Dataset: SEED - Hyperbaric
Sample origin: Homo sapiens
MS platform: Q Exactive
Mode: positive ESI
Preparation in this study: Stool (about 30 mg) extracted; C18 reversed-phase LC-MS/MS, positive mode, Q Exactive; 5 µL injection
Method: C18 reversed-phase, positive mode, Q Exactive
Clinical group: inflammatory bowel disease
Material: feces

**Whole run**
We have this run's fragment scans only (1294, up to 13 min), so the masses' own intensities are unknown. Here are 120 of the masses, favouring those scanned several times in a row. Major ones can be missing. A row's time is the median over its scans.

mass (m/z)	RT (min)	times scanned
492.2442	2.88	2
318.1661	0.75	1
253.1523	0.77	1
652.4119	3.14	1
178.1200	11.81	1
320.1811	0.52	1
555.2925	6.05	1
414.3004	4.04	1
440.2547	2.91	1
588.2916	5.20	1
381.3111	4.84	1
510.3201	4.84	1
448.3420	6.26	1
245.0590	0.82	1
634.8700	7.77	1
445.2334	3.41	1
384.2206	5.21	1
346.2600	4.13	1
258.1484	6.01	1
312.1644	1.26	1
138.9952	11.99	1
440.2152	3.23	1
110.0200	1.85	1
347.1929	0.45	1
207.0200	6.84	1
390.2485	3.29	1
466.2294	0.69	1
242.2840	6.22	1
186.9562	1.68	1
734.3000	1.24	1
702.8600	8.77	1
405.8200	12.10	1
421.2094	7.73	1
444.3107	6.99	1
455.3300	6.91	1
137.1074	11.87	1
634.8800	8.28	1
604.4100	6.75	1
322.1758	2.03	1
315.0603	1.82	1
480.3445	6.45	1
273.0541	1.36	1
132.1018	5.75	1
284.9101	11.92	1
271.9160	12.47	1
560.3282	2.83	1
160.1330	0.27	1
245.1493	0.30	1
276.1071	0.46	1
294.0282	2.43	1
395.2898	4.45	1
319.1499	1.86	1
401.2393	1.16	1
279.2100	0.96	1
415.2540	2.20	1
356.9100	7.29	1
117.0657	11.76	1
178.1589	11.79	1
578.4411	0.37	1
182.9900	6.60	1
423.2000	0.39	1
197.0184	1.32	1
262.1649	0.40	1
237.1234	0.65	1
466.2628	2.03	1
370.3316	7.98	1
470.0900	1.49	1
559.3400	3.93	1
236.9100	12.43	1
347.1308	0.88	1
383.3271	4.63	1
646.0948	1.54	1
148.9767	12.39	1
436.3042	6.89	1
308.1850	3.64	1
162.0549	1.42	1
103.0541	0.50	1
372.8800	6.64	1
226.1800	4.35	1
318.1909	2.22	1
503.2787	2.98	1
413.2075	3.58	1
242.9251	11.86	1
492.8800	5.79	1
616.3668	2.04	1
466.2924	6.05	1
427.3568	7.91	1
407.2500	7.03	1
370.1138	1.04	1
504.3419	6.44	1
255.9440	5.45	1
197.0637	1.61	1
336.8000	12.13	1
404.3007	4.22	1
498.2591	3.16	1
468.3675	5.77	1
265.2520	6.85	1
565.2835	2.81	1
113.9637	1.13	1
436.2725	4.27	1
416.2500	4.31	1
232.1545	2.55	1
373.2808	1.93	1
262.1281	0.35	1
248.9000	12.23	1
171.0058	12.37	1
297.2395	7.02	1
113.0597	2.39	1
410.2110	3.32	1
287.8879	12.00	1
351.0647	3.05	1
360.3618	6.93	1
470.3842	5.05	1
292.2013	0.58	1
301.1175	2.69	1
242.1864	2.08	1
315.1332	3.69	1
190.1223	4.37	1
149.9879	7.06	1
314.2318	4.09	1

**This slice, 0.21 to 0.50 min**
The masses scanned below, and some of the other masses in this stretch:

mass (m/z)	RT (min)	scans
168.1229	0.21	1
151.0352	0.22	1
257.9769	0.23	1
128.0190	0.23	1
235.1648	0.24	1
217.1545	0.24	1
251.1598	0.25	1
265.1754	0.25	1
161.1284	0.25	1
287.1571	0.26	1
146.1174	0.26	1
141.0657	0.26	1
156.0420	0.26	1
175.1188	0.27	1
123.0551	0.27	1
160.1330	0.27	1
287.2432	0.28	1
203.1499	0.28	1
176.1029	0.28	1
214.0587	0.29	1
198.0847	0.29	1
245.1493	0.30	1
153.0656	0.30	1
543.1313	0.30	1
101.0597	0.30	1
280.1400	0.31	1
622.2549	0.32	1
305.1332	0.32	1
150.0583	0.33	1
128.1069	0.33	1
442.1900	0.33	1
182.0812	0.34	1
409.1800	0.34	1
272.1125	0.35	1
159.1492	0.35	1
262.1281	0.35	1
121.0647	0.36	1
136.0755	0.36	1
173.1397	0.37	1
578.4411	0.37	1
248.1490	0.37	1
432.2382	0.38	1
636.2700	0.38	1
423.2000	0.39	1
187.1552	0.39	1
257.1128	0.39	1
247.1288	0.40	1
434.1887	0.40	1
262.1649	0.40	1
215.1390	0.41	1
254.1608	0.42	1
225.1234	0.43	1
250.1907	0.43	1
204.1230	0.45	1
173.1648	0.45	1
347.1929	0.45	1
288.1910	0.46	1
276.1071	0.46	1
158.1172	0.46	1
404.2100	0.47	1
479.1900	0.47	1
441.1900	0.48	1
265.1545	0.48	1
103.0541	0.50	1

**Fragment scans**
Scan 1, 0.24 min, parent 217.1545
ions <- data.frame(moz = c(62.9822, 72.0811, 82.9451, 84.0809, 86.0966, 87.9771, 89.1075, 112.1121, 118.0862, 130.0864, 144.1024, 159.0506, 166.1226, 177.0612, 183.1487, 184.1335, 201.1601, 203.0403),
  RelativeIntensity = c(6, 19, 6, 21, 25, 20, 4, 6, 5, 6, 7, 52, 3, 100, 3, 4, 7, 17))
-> Tentative composition C10H21N2O3+. This scan alone may not settle the call. Some main peaks are unassigned, so the spectrum may be mixed.

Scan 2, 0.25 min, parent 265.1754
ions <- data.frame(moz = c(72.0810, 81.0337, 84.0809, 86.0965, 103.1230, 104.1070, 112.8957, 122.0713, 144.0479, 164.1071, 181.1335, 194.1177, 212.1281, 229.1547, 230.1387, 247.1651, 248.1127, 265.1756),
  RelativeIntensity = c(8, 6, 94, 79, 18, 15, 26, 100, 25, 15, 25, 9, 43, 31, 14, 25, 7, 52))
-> C11H25N2O5+; most likely C11H24N2O5 as [M+H]+. No structure assigned. Confidence 0.96.
Assigned peaks:
  265.1756 precursor
  247.1651 C11H23N2O4+ (loss of H2O)
  230.1387 C11H20NO4+ (loss of H2O + NH3)
  229.1547 C11H21N2O3+ (loss of 2 H2O)
  212.1281 C11H18NO3+ (loss of 2 H2O + NH3)
  194.1177 C11H16NO2+
  181.1335 C10H17N2O+
  164.1071 C10H14NO+
  104.1070 C5H14NO+ (loss of C6H11NO4)
  103.1230 C5H15N2+ (loss of C6H10O5)
  86.0965 C5H12N+ (loss of C6H13NO5)
  84.0809 C5H10N+ (loss of C6H15NO5)
  81.0337 C5H5O+
  72.0810 C4H10N+ (loss of C7H15NO5)
Ranked candidates for C11H24N2O5 [M+H]+:
  NCCCCCNCC(=O)C(O)C(O)C(O)CO (in silico) (13%)
  NCCCCCNC(C=O)C(O)C(O)C(O)CO (in silico) (3%)
  not listed (84%)

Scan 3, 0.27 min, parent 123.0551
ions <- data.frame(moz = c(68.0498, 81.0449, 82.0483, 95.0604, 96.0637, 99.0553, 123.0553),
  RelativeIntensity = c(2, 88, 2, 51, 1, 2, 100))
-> Likely imidazole propionate, O=C(O)CCc1c[nH]cn1 (C6H8N2O2, [M+H-H2O]+). Confidence 0.81.
Assigned peaks:
  123.0553 precursor
  95.0604 C5H7N2+ (loss of CO)
  81.0449 C4H5N2+ (loss of C2H2O)
Ranked candidates for C6H8N2O2 [M+H-H2O]+:
  imidazole propionate, O=C(O)CCc1c[nH]cn1 (81%)
  not listed (19%)

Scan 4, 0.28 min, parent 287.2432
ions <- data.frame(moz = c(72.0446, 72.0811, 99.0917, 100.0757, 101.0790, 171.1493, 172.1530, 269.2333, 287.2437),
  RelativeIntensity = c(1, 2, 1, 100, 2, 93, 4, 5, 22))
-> Likely N1,N12-Diacetylspermine, CC(=O)NCCCNCCCCNCCCNC(C)=O (C14H30N4O2, [M+H]+). Confidence 0.73.
Assigned peaks:
  287.2437 precursor
  269.2333 C14H29N4O+ (loss of H2O)
  171.1493 C9H19N2O+ (*CCCCNCCCNC(C)=O)
  100.0757 C5H10NO+ (*CCCNC(C)=O)
Ranked candidates for C14H30N4O2 [M+H]+:
  N1,N12-Diacetylspermine, CC(=O)NCCCNCCCCNCCCNC(C)=O (73%)
  not listed (27%)

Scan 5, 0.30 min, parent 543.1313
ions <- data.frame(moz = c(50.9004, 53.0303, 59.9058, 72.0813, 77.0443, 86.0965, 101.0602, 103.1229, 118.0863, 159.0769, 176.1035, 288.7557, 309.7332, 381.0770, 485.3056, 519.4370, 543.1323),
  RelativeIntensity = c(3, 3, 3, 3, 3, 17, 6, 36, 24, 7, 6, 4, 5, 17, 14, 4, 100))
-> Small ions: 159.0769 C6H11N2O3+, 118.0863 C5H12NO2+, 103.1229 C5H15N2+, 101.0602 C5H9O2+, 86.0965 C5H12N+, 72.0813 C4H10N+. Formula: undetermined. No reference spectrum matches.

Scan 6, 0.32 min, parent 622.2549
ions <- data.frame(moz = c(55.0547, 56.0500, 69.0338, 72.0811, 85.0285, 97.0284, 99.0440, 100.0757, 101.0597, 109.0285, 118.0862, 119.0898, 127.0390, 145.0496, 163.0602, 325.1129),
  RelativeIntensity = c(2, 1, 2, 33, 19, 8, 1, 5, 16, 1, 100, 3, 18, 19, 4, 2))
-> Tentative formulas, best first: C23H44NO18+ 0.75. Under C23H44NO18+: fragments: 163.0602 C6H11O5+, 145.0496 C6H9O4+, 127.0390 C6H7O3+, 118.0862 C5H12NO2+, 101.0597 C5H9O2+, 100.0757 C5H10NO+, 97.0284 C5H5O2+, 85.0285 C4H5O2+, 72.0811 C4H10N+. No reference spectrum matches.

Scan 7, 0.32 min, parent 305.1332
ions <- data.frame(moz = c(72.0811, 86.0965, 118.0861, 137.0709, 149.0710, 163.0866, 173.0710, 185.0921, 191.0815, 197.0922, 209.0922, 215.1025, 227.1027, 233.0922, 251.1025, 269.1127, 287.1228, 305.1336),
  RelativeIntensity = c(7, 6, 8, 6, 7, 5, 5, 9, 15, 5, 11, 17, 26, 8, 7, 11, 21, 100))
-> [M+H]+ of C12H20N2O7; probably Deoxyfructosazine, OCC(O)C(O)Cc1cnc(C(O)C(O)C(O)CO)cn1 or a near isomer. Confidence 0.77.
Assigned peaks:
  305.1336 precursor
  269.1127 C12H17N2O5+ (loss of 2 H2O)
  251.1025 C12H15N2O4+ (loss of 3 H2O)
  233.0922 C12H13N2O3+
  227.1027 C10H15N2O4+ (loss of C2H6O3)
  215.1025 C9H15N2O4+ (loss of C3H6O3)
  209.0922 C10H13N2O3+
  197.0922 C9H13N2O3+ (loss of C3H8O4)
  191.0815 C10H11N2O2+
  185.0921 C8H13N2O3+ (loss of C4H8O4)
  173.0710 C10H9N2O+
  163.0866 C9H11N2O+
  149.0710 C8H9N2O+
  137.0709 C7H9N2O+ (loss of C5H12O6)
  118.0861 C5H12NO2+ (loss of C7H9NO5)
  86.0965 C5H12N+
  72.0811 C4H10N+
Ranked candidates for C12H20N2O7 [M+H]+:
  Deoxyfructosazine, OCC(O)C(O)Cc1cnc(C(O)C(O)C(O)CO)cn1 (11%)
  OCC(O)C(O)Cc1cncc(C(O)C(O)C(O)CO)n1 (11%)
  not listed (78%)

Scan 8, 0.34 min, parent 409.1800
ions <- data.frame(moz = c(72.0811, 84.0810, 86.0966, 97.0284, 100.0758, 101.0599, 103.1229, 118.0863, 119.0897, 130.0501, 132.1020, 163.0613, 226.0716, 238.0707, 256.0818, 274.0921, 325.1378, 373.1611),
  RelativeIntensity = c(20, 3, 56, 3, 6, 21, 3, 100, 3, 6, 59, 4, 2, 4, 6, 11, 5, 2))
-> Small ions: 132.1020 C6H14NO2+, 130.0501 C5H8NO3+, 118.0863 C5H12NO2+, 101.0599 C5H9O2+, 100.0758 C5H10NO+, 86.0966 C5H12N+, 72.0811 C4H10N+. Formula: undetermined. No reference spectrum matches.

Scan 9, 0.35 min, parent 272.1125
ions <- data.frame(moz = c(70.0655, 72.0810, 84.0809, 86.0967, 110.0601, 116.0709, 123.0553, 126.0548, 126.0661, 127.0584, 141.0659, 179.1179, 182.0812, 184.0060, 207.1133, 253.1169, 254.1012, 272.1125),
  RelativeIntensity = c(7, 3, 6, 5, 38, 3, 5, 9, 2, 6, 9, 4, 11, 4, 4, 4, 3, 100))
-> Tentative composition C12H18NO6+. Confidence 0.62.
Assigned peaks:
  272.1125 precursor
  182.0812 C9H12NO3+ (loss of C3H6O3)
  126.0548 C6H8NO2+ (loss of C6H10O4)
  116.0709 C5H10NO2+ (loss of C7H8O4)
  110.0601 C6H8NO+ (loss of C6H10O5)
  86.0967 C5H12N+ (loss of C7H6O6)
  84.0809 C5H10N+ (loss of C7H8O6)
  72.0810 C4H10N+
  70.0655 C4H8N+
Ranked candidates for C12H17NO6 [M+H]+:
  P-aminophenyl-alpha-galactopyranoside, Nc1ccc(OC2OC(CO)C(O)C(O)C2O)cc1 (23%)
  not listed (77%)

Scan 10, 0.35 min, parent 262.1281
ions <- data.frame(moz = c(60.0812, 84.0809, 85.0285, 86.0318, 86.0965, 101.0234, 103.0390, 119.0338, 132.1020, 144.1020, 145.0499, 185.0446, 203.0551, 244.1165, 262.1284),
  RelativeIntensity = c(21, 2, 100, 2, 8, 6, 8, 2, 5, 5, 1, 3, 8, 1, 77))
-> [M+H]+ of CAR 4:1;O2, C11H19NO6; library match, given at the level the spectrum supports. Only the carbons, unsaturation and extra oxygens of the chain are known.
Assigned peaks:
  262.1284 precursor
  203.0551 C8H11O6+ (loss of C3H9N)
  185.0446 C8H9O5+
  144.1020 C7H14NO2+ (loss of C4H6O4)
  103.0390 C4H7O3+ (loss of C7H13NO3)
  101.0234 C4H5O3+ (loss of C7H15NO3)
  85.0285 C4H5O2+ (loss of C7H15NO4)
  60.0812 C3H10N+

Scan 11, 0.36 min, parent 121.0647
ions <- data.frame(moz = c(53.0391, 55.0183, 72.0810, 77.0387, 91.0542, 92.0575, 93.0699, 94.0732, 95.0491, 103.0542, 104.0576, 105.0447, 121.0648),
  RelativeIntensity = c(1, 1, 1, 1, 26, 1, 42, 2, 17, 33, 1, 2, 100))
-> Composition C8H9O+; not identified further. Confidence 1.00.
Assigned peaks:
  121.0648 precursor
  103.0542 C8H7+ (loss of H2O)
  95.0491 C6H7O+ (loss of C2H2)
  93.0699 C7H9+ (loss of CO)
  91.0542 C7H7+ (loss of CH2O)

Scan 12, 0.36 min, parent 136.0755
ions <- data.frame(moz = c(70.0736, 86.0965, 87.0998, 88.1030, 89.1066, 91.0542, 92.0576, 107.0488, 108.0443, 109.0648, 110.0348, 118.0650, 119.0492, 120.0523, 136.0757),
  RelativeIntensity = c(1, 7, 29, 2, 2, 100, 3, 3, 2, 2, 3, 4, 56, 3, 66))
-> Composition C8H10NO+; not identified further. May be an in-source fragment. Confidence 1.00.
Assigned peaks:
  136.0757 precursor
  119.0492 C8H7O+ (loss of NH3)
  118.0650 C8H8N+ (loss of H2O)
  91.0542 C7H7+ (loss of CH3NO)

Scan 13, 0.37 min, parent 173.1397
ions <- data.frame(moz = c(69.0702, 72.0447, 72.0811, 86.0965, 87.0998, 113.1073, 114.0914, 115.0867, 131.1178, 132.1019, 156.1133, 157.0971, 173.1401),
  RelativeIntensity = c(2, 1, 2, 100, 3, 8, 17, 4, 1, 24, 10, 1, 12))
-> C7H17N4O+; most likely C7H16N4O as [M+H]+. No structure assigned. Confidence 0.76.
Assigned peaks:
  173.1401 precursor
  156.1133 C7H14N3O+ (loss of NH3)
  115.0867 C5H11N2O+ (loss of C2H6N2)
  114.0914 C6H12NO+ (loss of CH5N3)
  113.1073 C6H13N2+ (loss of CH4N2O)
  86.0965 C5H12N+ (loss of C2H5N3O)

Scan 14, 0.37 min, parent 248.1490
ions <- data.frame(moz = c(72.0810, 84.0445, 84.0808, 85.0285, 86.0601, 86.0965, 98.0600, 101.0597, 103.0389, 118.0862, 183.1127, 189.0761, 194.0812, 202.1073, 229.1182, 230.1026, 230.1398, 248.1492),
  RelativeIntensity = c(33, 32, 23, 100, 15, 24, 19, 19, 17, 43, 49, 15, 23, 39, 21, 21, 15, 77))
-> Lipid: CAR 4:0;O (C11H21NO5, [M+H]+).
Assigned peaks:
  248.1492 precursor
  202.1073 C9H16NO4+ (loss of C2H6O)
  189.0761 C8H13O5+ (loss of C3H9N)
  118.0862 C5H12NO2+ (loss of C6H10O3)
  103.0389 C4H7O3+ (loss of C7H15NO2)
  101.0597 C5H9O2+ (loss of C6H13NO3)
  98.0600 C5H8NO+ (loss of C6H14O4)
  86.0965 C5H12N+ (loss of C6H10O5)
  86.0601 C4H8NO+ (loss of C7H14O4)
  85.0285 C4H5O2+ (loss of C7H17NO3)
  84.0808 C5H10N+ (loss of C6H12O5)
  84.0445 C4H6NO+ (loss of C7H16O4)
  72.0810 C4H10N+ (loss of C7H12O5)

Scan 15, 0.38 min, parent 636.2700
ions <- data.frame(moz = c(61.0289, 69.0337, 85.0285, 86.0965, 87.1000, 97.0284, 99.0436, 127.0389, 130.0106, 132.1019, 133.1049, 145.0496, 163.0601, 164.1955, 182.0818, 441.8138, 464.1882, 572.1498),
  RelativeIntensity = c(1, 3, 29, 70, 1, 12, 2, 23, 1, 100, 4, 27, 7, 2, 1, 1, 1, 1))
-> Tentative formulas, best first: C24H46NO18+ 0.75; C37H38N3O7+ 0.16. Under C24H46NO18+: fragments: 163.0601 C6H11O5+, 145.0496 C6H9O4+, 132.1019 C6H14NO2+, 127.0389 C6H7O3+, 97.0284 C5H5O2+, 86.0965 C5H12N+, 85.0285 C4H5O2+. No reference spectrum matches.

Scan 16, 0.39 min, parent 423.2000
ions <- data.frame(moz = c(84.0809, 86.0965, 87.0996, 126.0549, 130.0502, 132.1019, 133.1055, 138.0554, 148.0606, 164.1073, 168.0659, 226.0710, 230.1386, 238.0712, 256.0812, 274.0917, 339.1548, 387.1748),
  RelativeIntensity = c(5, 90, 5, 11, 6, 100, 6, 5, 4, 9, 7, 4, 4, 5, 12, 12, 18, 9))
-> Small ions: 168.0659 C8H10NO3+, 164.1073 C10H14NO+, 132.1019 C6H14NO2+, 130.0502 C5H8NO3+, 126.0549 C6H8NO2+, 86.0965 C5H12N+. Formula: undetermined. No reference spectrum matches.

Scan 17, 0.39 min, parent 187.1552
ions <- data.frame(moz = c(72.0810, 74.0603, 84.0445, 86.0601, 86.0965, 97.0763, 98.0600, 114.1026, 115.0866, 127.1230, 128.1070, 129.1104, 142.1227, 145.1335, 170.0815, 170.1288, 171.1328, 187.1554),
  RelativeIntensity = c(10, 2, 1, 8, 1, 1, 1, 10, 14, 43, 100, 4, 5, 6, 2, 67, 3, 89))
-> C8H19N4O+; most likely C8H18N4O as [M+H]+. No structure assigned. Confidence 0.99.
Assigned peaks:
  187.1554 precursor
  170.1288 C8H16N3O+ (loss of NH3)
  145.1335 C7H17N2O+ (loss of CH2N2)
  128.1070 C7H14NO+ (loss of CH5N3)
  127.1230 C7H15N2+ (loss of CH4N2O)
  115.0866 C5H11N2O+ (loss of C3H8N2)
  114.1026 C5H12N3+ (loss of C3H7NO)
  86.0601 C4H8NO+ (loss of C4H11N3)
  72.0810 C4H10N+ (loss of C4H9N3O)
Ranked candidates for C8H18N4O [M+H]+:
  C3:0 Agmatine, CCC(=O)NCCCCNC(=N)N (38%)
  CC(=O)CNCCCCNC(=N)N (12%)
  CCC(=O)NC(=N)NCCCCN (in silico) (4%)
  not listed (46%)

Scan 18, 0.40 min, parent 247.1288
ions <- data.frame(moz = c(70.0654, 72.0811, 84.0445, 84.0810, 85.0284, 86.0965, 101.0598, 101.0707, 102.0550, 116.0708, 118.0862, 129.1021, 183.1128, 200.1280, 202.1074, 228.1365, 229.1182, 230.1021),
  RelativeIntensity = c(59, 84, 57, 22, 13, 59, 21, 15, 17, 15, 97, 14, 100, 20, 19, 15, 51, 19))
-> C10H19N2O5+; most likely C10H18N2O5 as [M+H]+. No structure assigned. Confidence 0.94.
Assigned peaks:
  230.1021 C10H16NO5+ (loss of NH3)
  229.1182 C10H17N2O4+ (loss of H2O)
  202.1074 C9H16NO4+ (loss of CH3NO)
  183.1128 C9H15N2O2+ (loss of CH2O2 + H2O)
  129.1021 C6H13N2O+ (loss of C4H6O4)
  118.0862 C5H12NO2+ (loss of C5H7NO3)
  116.0708 C5H10NO2+ (loss of C5H9NO3)
  102.0550 C4H8NO2+ (loss of C6H11NO3)
  101.0707 C4H9N2O+ (loss of C6H10O4)
  101.0598 C5H9O2+ (loss of C5H10N2O3)
  86.0965 C5H12N+ (loss of C5H7NO5)
  85.0284 C4H5O2+ (loss of C6H14N2O3)
  84.0810 C5H10N+ (loss of C5H9NO5)
  84.0445 C4H6NO+ (loss of C6H13NO4)
  72.0811 C4H10N+ (loss of C6H9NO5)
  70.0654 C4H8N+ (loss of C6H11NO5)
Ranked candidates for C10H18N2O5 [M+H]+:
  H-glu-val-oh, CC(C)C(NC(=O)C(N)CCC(=O)O)C(=O)O (46%)
  gamma-glutamylvaline, CC(C)C(NC(=O)CCC(N)C(=O)O)C(=O)O (6%)
  not listed (48%)

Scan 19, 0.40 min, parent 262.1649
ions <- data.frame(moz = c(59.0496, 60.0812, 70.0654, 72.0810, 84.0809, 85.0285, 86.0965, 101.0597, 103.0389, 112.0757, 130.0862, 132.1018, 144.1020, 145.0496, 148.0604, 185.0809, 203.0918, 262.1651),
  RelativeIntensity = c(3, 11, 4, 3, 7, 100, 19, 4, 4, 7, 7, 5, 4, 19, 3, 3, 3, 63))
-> Fragments are those of a acylcarnitine. Mass fits CAR 5:0;O, C12H23NO5, as [M+H]+. The places of the oxygens and of any double bond are not determined.
Assigned peaks:
  262.1651 precursor
  145.0496 C6H9O4+ (loss of C6H15NO)
  144.1020 C7H14NO2+ (loss of C5H10O3)
  132.1018 C6H14NO2+ (loss of C6H10O3)
  130.0862 C6H12NO2+ (loss of C6H12O3)
  112.0757 C6H10NO+ (loss of C6H14O4)
  101.0597 C5H9O2+ (loss of C7H15NO3)
  86.0965 C5H12N+ (loss of C7H12O5)
  85.0285 C4H5O2+ (loss of C8H19NO3)
  84.0809 C5H10N+ (loss of C7H14O5)
  60.0812 C3H10N+

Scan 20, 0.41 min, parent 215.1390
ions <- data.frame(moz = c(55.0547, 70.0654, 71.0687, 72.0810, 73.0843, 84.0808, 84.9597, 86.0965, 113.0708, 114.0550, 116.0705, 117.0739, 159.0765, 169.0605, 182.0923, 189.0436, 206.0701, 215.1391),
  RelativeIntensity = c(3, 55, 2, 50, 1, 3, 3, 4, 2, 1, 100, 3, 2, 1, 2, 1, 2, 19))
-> Valylproline, C10H18N2O3, [M+H]+, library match (level 2). SMILES CC(C)C(N)C(=O)N1CCCC1C(=O)O.
Assigned peaks:
  215.1391 precursor
  116.0705 C5H10NO2+ (*N1CCCC1C(=O)O)
  86.0965 C5H12N+ (loss of C5H7NO3)
  84.0808 C5H10N+ (loss of C5H9NO3)
  72.0810 C4H10N+ valine immonium
  70.0654 C4H8N+ pyrrolinium (proline/pyrrolidine immonium)
  55.0547 C4H7+ (loss of C6H12N2O3)

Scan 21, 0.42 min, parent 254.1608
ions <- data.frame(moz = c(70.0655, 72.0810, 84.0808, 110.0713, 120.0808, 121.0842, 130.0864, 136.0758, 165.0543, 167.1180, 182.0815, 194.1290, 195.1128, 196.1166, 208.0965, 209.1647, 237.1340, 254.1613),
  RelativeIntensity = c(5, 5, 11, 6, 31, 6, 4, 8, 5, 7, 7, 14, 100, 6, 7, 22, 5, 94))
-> [M+H]+ of C11H19N5O2; a weak lead is Verpacamide A, NC(N)=NCCCC1NC(=O)C2CCCN2C1=O or something close to it. Confidence 0.53.
Assigned peaks:
  254.1613 precursor
  237.1340 C11H17N4O2+ (loss of NH3)
  195.1128 C10H15N2O2+ (loss of CH5N3)
  194.1290 C10H16N3O+ (loss of CH4N2O)
  167.1180 C9H15N2O+ (loss of C2H5N3O)
  136.0758 C8H10NO+ (loss of C3H10N4O)
  130.0864 C6H12NO2+ (loss of C5H8N4)
  120.0808 C8H10N+ (loss of C3H10N4O2)
  110.0713 C5H8N3+ (loss of C6H12N2O2)
  84.0808 C5H10N+ (loss of C6H10N4O2)
  72.0810 C4H10N+ (loss of C7H10N4O2)
  70.0655 C4H8N+ (loss of C7H12N4O2)

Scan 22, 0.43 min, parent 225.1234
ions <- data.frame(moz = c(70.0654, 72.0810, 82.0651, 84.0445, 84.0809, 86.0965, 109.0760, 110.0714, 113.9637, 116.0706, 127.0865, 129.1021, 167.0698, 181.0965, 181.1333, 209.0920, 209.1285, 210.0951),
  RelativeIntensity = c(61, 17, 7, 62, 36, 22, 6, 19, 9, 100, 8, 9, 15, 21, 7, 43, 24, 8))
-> Composition C11H17N2O3+; not identified further. Confidence 1.00.
Assigned peaks:
  209.0920 C10H13N2O3+ (loss of CH4)
  181.1333 C10H17N2O+ (loss of CO2)
  181.0965 C9H13N2O2+ (loss of C2H4O)
  167.0698 C9H11O3+ (loss of C2H6N2)
  129.1021 C6H13N2O+ (loss of C5H4O2)
  127.0865 C6H11N2O+ (loss of C5H6O2)
  116.0706 C5H10NO2+ (loss of C6H7NO)
  109.0760 C6H9N2+ (loss of C5H8O3)
  86.0965 C5H12N+ (loss of C6H5NO3)
  84.0809 C5H10N+ (loss of C6H7NO3)
  84.0445 C4H6NO+ (loss of C7H11NO2)
  82.0651 C5H8N+ (loss of C6H9NO3)
  72.0810 C4H10N+ (loss of C7H7NO3)
  70.0654 C4H8N+ (loss of C7H9NO3)

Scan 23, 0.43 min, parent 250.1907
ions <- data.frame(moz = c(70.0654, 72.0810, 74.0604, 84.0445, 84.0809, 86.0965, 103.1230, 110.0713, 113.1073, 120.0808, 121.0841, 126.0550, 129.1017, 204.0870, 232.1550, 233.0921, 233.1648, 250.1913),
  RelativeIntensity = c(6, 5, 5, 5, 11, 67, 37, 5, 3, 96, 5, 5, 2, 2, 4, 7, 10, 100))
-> C14H24N3O+; most likely C14H23N3O as [M+H]+. No structure assigned. Confidence 0.99. Class: Carboxylic acids and derivatives.
Assigned peaks:
  250.1913 precursor
  233.1648 C14H21N2O+ (loss of NH3)
  120.0808 C8H10N+ (loss of C6H14N2O)
  110.0713 C5H8N3+ (loss of C9H16O)
  103.1230 C5H15N2+ (loss of C9H9NO)
  86.0965 C5H12N+ (loss of C9H12N2O)
  84.0809 C5H10N+ (loss of C9H14N2O)
  84.0445 C4H6NO+ (loss of C10H18N2)
  74.0604 C3H8NO+ (loss of C11H16N2)
  72.0810 C4H10N+ (loss of C10H14N2O)
  70.0654 C4H8N+ (loss of C10H16N2O)
Ranked candidates for C14H23N3O [M+H]+:
  2-amino-N-(5-aminopentyl)-3-phenylpropanamide, NCCCCCNC(=O)C(N)Cc1ccccc1 (in silico) (22%)
  not listed (78%)

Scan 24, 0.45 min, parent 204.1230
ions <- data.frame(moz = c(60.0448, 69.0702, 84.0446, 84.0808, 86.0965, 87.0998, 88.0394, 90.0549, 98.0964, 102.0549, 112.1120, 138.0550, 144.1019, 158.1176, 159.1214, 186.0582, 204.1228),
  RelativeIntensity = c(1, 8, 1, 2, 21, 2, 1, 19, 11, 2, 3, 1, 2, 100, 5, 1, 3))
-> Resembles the [M+H]+ spectrum of 2-methyl-2-(piperidin-1-yl)propanoic acid (CC(C)(C(=O)O)N1CCCCC1, m/z 172.1332); the precursor differs by +O2. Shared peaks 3, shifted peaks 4. Formula C9H17NO4, [M+H]+. Reads as two more oxygens. The scaffold is a hypothesis.
Assigned peaks:
  204.1228 precursor
  158.1176 C8H16NO2+ (loss of CH2O2)
  102.0549 C4H8NO2+ (loss of C5H10O2)
  90.0549 C3H8NO2+ (loss of C6H10O2)
  88.0394 C3H6NO2+ (loss of C6H12O2)
  86.0965 C5H12N+ (loss of C4H6O4)
  84.0808 C5H10N+ (loss of C4H8O4)
  69.0702 C5H9+ (loss of C4H9NO4)

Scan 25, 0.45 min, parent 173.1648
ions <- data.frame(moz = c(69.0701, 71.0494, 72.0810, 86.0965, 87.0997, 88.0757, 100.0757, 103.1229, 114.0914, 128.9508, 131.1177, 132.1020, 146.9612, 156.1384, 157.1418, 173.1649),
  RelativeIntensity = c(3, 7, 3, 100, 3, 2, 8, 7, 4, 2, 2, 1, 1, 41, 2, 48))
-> C9H21N2O+; most likely C9H20N2O as [M+H]+. No structure assigned. Confidence 0.99.
Assigned peaks:
  173.1649 precursor
  156.1384 C9H18NO+ (loss of NH3)
  103.1229 C5H15N2+ (loss of C4H6O)
  100.0757 C5H10NO+ (loss of C4H11N)
  86.0965 C5H12N+ (loss of C4H9NO)
  71.0494 C4H7O+ (loss of C5H14N2)
Ranked candidates for C9H20N2O [M+H]+:
  N-(5-aminopentyl)butanamide, CCCC(=O)NCCCCCN (in silico) (11%)
  N-(5-aminopentyl)-2-methylpropanamide, CC(C)C(=O)NCCCCCN (5%)
  not listed (84%)

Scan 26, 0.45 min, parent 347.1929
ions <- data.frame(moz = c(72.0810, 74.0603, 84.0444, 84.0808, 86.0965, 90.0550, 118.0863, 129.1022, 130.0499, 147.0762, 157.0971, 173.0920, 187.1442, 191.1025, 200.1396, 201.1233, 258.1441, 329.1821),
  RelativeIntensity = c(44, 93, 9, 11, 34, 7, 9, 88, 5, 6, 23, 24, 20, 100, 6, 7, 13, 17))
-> C14H27N4O6+; most likely C14H26N4O6 as [M+H]+. No structure assigned. Confidence 0.99.
Assigned peaks:
  329.1821 C14H25N4O5+ (loss of H2O)
  258.1441 C11H20N3O4+ (loss of C3H7NO2)
  201.1233 C9H17N2O3+ (loss of C5H10N2O3)
  200.1396 C9H18N3O2+ (loss of C5H9NO4)
  191.1025 C7H15N2O4+ (loss of C7H12N2O2)
  187.1442 C9H19N2O2+ (loss of C5H8N2O4)
  173.0920 C7H13N2O3+ (loss of C7H14N2O3)
  157.0971 C7H13N2O2+ (loss of C7H14N2O4)
  147.0762 C5H11N2O3+
  130.0499 C5H8NO3+
  129.1022 C6H13N2O+
  118.0863 C5H12NO2+
  90.0550 C3H8NO2+
  86.0965 C5H12N+
  84.0808 C5H10N+
  84.0444 C4H6NO+
  74.0603 C3H8NO+
  72.0810 C4H10N+
Ranked candidates for C14H26N4O6 [M+H]+:
  CC(NC(=O)C(NC(=O)CN)C(C)C)C(=O)NC(C(=O)O)C(C)O (in silico) (6%)
  CC(NC(=O)C(NC(=O)C(NC(=O)CN)C(C)C)C(C)O)C(=O)O (in silico) (5%)
  not listed (89%)

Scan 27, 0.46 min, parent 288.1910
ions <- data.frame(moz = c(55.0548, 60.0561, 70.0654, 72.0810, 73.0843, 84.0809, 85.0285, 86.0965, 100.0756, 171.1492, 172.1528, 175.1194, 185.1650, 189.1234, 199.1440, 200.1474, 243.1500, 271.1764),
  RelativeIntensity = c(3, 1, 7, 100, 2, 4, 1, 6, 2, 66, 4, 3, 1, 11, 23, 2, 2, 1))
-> C13H26N3O4+; most likely C13H25N3O4 as [M+H]+. No structure assigned. Confidence 0.99.
Assigned peaks:
  199.1440 C10H19N2O2+ (loss of C3H7NO2)
  189.1234 C8H17N2O3+ (loss of C5H9NO)
  171.1492 C9H19N2O+ (loss of C4H7NO3)
  86.0965 C5H12N+
  72.0810 C4H10N+
  70.0654 C4H8N+
Ranked candidates for C13H25N3O4 [M+H]+:
  Val-Val-Ala, CC(NC(=O)C(NC(=O)C(N)C(C)C)C(C)C)C(=O)O (27%)
  Val-Ala-Val, CC(NC(=O)C(N)C(C)C)C(=O)NC(C(=O)O)C(C)C (7%)
  not listed (66%)

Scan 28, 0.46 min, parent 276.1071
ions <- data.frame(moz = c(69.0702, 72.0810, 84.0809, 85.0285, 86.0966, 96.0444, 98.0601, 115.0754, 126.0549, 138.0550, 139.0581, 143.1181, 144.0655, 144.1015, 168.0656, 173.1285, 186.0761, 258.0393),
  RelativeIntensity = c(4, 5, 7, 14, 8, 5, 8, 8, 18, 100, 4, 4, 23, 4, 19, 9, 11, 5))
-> Likely N-Acetylmuramic Acid, CC(=O)NC1C(O)OC(CO)C(O)C1OC(C)C(=O)O (C11H19NO8, [M+H-H2O]+). Confidence 0.74.
Assigned peaks:
  186.0761 C8H12NO4+ (loss of C3H6O3)
  168.0656 C8H10NO3+ (loss of C3H8O4)
  144.1015 C7H14NO2+ (loss of C4H4O5)
  144.0655 C6H10NO3+ (loss of C5H8O4)
  138.0550 C7H8NO2+ (loss of C4H10O5)
  126.0549 C6H8NO2+ (loss of C5H10O5)
  115.0754 C6H11O2+ (loss of C5H7NO5)
  98.0601 C5H8NO+ (loss of C6H10O6)
  96.0444 C5H6NO+ (loss of C6H12O6)
  86.0966 C5H12N+ (loss of C6H6O7)
  85.0285 C4H5O2+ (loss of C7H13NO5)
  84.0809 C5H10N+ (loss of C6H8O7)
  72.0810 C4H10N+
  69.0702 C5H9+
Ranked candidates:
  N-Acetylmuramic Acid, CC(=O)NC1C(O)OC(CO)C(O)C1OC(C)C(=O)O as [M+H-H2O]+ (74%)
  CC(O)=NC1C2OCC(O2)C(O)C1OC(C)C(=O)O as [M+H]+ (13%)
  not listed (13%)

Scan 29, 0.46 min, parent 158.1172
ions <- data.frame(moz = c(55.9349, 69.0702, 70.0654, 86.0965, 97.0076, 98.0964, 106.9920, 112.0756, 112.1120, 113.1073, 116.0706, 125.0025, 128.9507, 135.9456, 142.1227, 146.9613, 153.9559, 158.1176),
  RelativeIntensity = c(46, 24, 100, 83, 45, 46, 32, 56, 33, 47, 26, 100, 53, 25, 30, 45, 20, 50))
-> C8H16NO2+; most likely C8H15NO2 as [M+H]+. No structure assigned.

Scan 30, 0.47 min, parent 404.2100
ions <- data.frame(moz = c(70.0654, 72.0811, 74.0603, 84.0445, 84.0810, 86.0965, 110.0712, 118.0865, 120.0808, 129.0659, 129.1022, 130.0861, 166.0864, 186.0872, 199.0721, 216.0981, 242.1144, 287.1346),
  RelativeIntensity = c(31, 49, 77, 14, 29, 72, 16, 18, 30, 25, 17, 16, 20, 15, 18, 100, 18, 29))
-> Small ions: 166.0864 C9H12NO2+, 130.0861 C6H12NO2+, 129.1022 C6H13N2O+, 129.0659 C5H9N2O2+, 120.0808 C8H10N+, 118.0865 C5H12NO2+, 110.0712 C5H8N3+, 86.0965 C5H12N+, 84.0810 C5H10N+, 84.0445 C4H6NO+, 74.0603 C3H8NO+, 72.0811 C4H10N+, 70.0654 C4H8N+. Formula: undetermined. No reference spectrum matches.

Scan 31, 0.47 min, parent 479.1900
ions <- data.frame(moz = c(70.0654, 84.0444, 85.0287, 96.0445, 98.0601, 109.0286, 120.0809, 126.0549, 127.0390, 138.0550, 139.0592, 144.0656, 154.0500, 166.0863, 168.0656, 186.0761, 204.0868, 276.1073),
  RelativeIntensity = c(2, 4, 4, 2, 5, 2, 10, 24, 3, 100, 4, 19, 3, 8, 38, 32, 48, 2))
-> Small ions: 168.0656 C8H10NO3+, 144.0656 C6H10NO3+, 138.0550 C7H8NO2+, 126.0549 C6H8NO2+, 120.0809 C8H10N+. Formula: undetermined. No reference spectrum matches.

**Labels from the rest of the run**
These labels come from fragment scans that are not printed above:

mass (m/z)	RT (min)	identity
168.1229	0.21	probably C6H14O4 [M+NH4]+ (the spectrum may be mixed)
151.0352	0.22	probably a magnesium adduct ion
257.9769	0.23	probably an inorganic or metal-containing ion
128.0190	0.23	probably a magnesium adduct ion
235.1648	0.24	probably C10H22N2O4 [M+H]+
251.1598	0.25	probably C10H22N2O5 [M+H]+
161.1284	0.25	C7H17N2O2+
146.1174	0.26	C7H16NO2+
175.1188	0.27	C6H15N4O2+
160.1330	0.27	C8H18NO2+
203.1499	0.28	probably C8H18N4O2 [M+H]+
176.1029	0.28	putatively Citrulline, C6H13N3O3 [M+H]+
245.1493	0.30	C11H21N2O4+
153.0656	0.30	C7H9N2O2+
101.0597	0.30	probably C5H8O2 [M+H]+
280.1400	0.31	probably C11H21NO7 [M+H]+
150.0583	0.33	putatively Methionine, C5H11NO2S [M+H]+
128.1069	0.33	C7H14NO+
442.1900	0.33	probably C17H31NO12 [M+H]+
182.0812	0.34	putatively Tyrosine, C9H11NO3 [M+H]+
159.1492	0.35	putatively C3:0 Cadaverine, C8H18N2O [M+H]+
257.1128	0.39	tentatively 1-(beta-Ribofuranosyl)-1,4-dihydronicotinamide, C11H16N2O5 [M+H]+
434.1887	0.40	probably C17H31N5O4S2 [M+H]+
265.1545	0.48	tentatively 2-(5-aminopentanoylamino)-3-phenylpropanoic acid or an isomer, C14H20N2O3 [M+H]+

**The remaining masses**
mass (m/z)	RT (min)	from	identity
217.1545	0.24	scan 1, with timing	probably [M+H-H2O]+ of the molecule that gives 235.1648 (C10H22N2O4)
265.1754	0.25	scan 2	probably C11H24N2O5 [M+H]+
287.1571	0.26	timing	probably [M+Na]+ of the molecule that gives 265.1754 (C11H24N2O5)
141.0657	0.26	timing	probably [M+H]+ of the molecule that gives 123.0551 (likely imidazole propionate)
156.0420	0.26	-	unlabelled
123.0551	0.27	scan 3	likely imidazole propionate, C6H8N2O2 [M+H-H2O]+
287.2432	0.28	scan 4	likely N1,N12-Diacetylspermine, C14H30N4O2 [M+H]+
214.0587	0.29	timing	probably [M+K]+ of the molecule that gives 176.1029 (putatively Citrulline)
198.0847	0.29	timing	probably [M+Na]+ of the molecule that gives 176.1029 (putatively Citrulline)
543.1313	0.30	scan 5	unlabelled
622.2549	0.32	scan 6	unlabelled
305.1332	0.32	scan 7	likely Deoxyfructosazine or an isomer, C12H20N2O7 [M+H]+
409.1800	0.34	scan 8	unlabelled
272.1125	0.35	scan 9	tentatively C12H18NO6+
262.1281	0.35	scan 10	putatively CAR 4:1;O2, C11H19NO6 [M+H]+
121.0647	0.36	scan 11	C8H9O+
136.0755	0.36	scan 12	C8H10NO+
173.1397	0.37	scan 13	probably C7H16N4O [M+H]+
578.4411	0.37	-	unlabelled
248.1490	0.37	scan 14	CAR 4:0;O, C11H21NO5 [M+H]+
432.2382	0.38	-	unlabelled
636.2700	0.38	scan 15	unlabelled
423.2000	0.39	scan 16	unlabelled
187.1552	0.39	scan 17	probably C8H18N4O [M+H]+
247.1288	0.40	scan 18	probably C10H18N2O5 [M+H]+
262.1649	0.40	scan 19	CAR 5:0;O, C12H23NO5 [M+H]+
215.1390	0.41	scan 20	putatively Valylproline, C10H18N2O3 [M+H]+
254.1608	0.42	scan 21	tentatively Verpacamide A or an isomer, C11H19N5O2 [M+H]+
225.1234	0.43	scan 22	C11H17N2O3+
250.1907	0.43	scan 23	probably C14H23N3O [M+H]+
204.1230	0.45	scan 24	probably C9H17NO4 [M+H]+
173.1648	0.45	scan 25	probably C9H20N2O [M+H]+
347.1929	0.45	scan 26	probably C14H26N4O6 [M+H]+
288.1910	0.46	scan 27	probably C13H25N3O4 [M+H]+
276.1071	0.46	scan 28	likely N-Acetylmuramic Acid, C11H19NO8 [M+H-H2O]+
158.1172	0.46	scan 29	probably C8H15NO2 [M+H]+
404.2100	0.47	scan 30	unlabelled
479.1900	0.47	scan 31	unlabelled
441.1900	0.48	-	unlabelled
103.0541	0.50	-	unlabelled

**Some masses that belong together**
- At 0.24 min, 2 masses probably come from one molecule, C10H22N2O4: 235.1648 [M+H]+ and 217.1545 [M+H-H2O]+.
- At 0.25 min, 2 masses probably come from one molecule, C11H24N2O5: 265.1754 [M+H]+ and 287.1571 [M+Na]+.
- At 0.27 min, 2 masses probably come from one molecule, likely imidazole propionate (C6H8N2O2): 123.0551 [M+H-H2O]+ and 141.0657 [M+H]+.
- At 0.28 min, 3 masses probably come from one molecule, putatively Citrulline (C6H13N3O3): 176.1029 [M+H]+, 198.0847 [M+Na]+ and 214.0587 [M+K]+.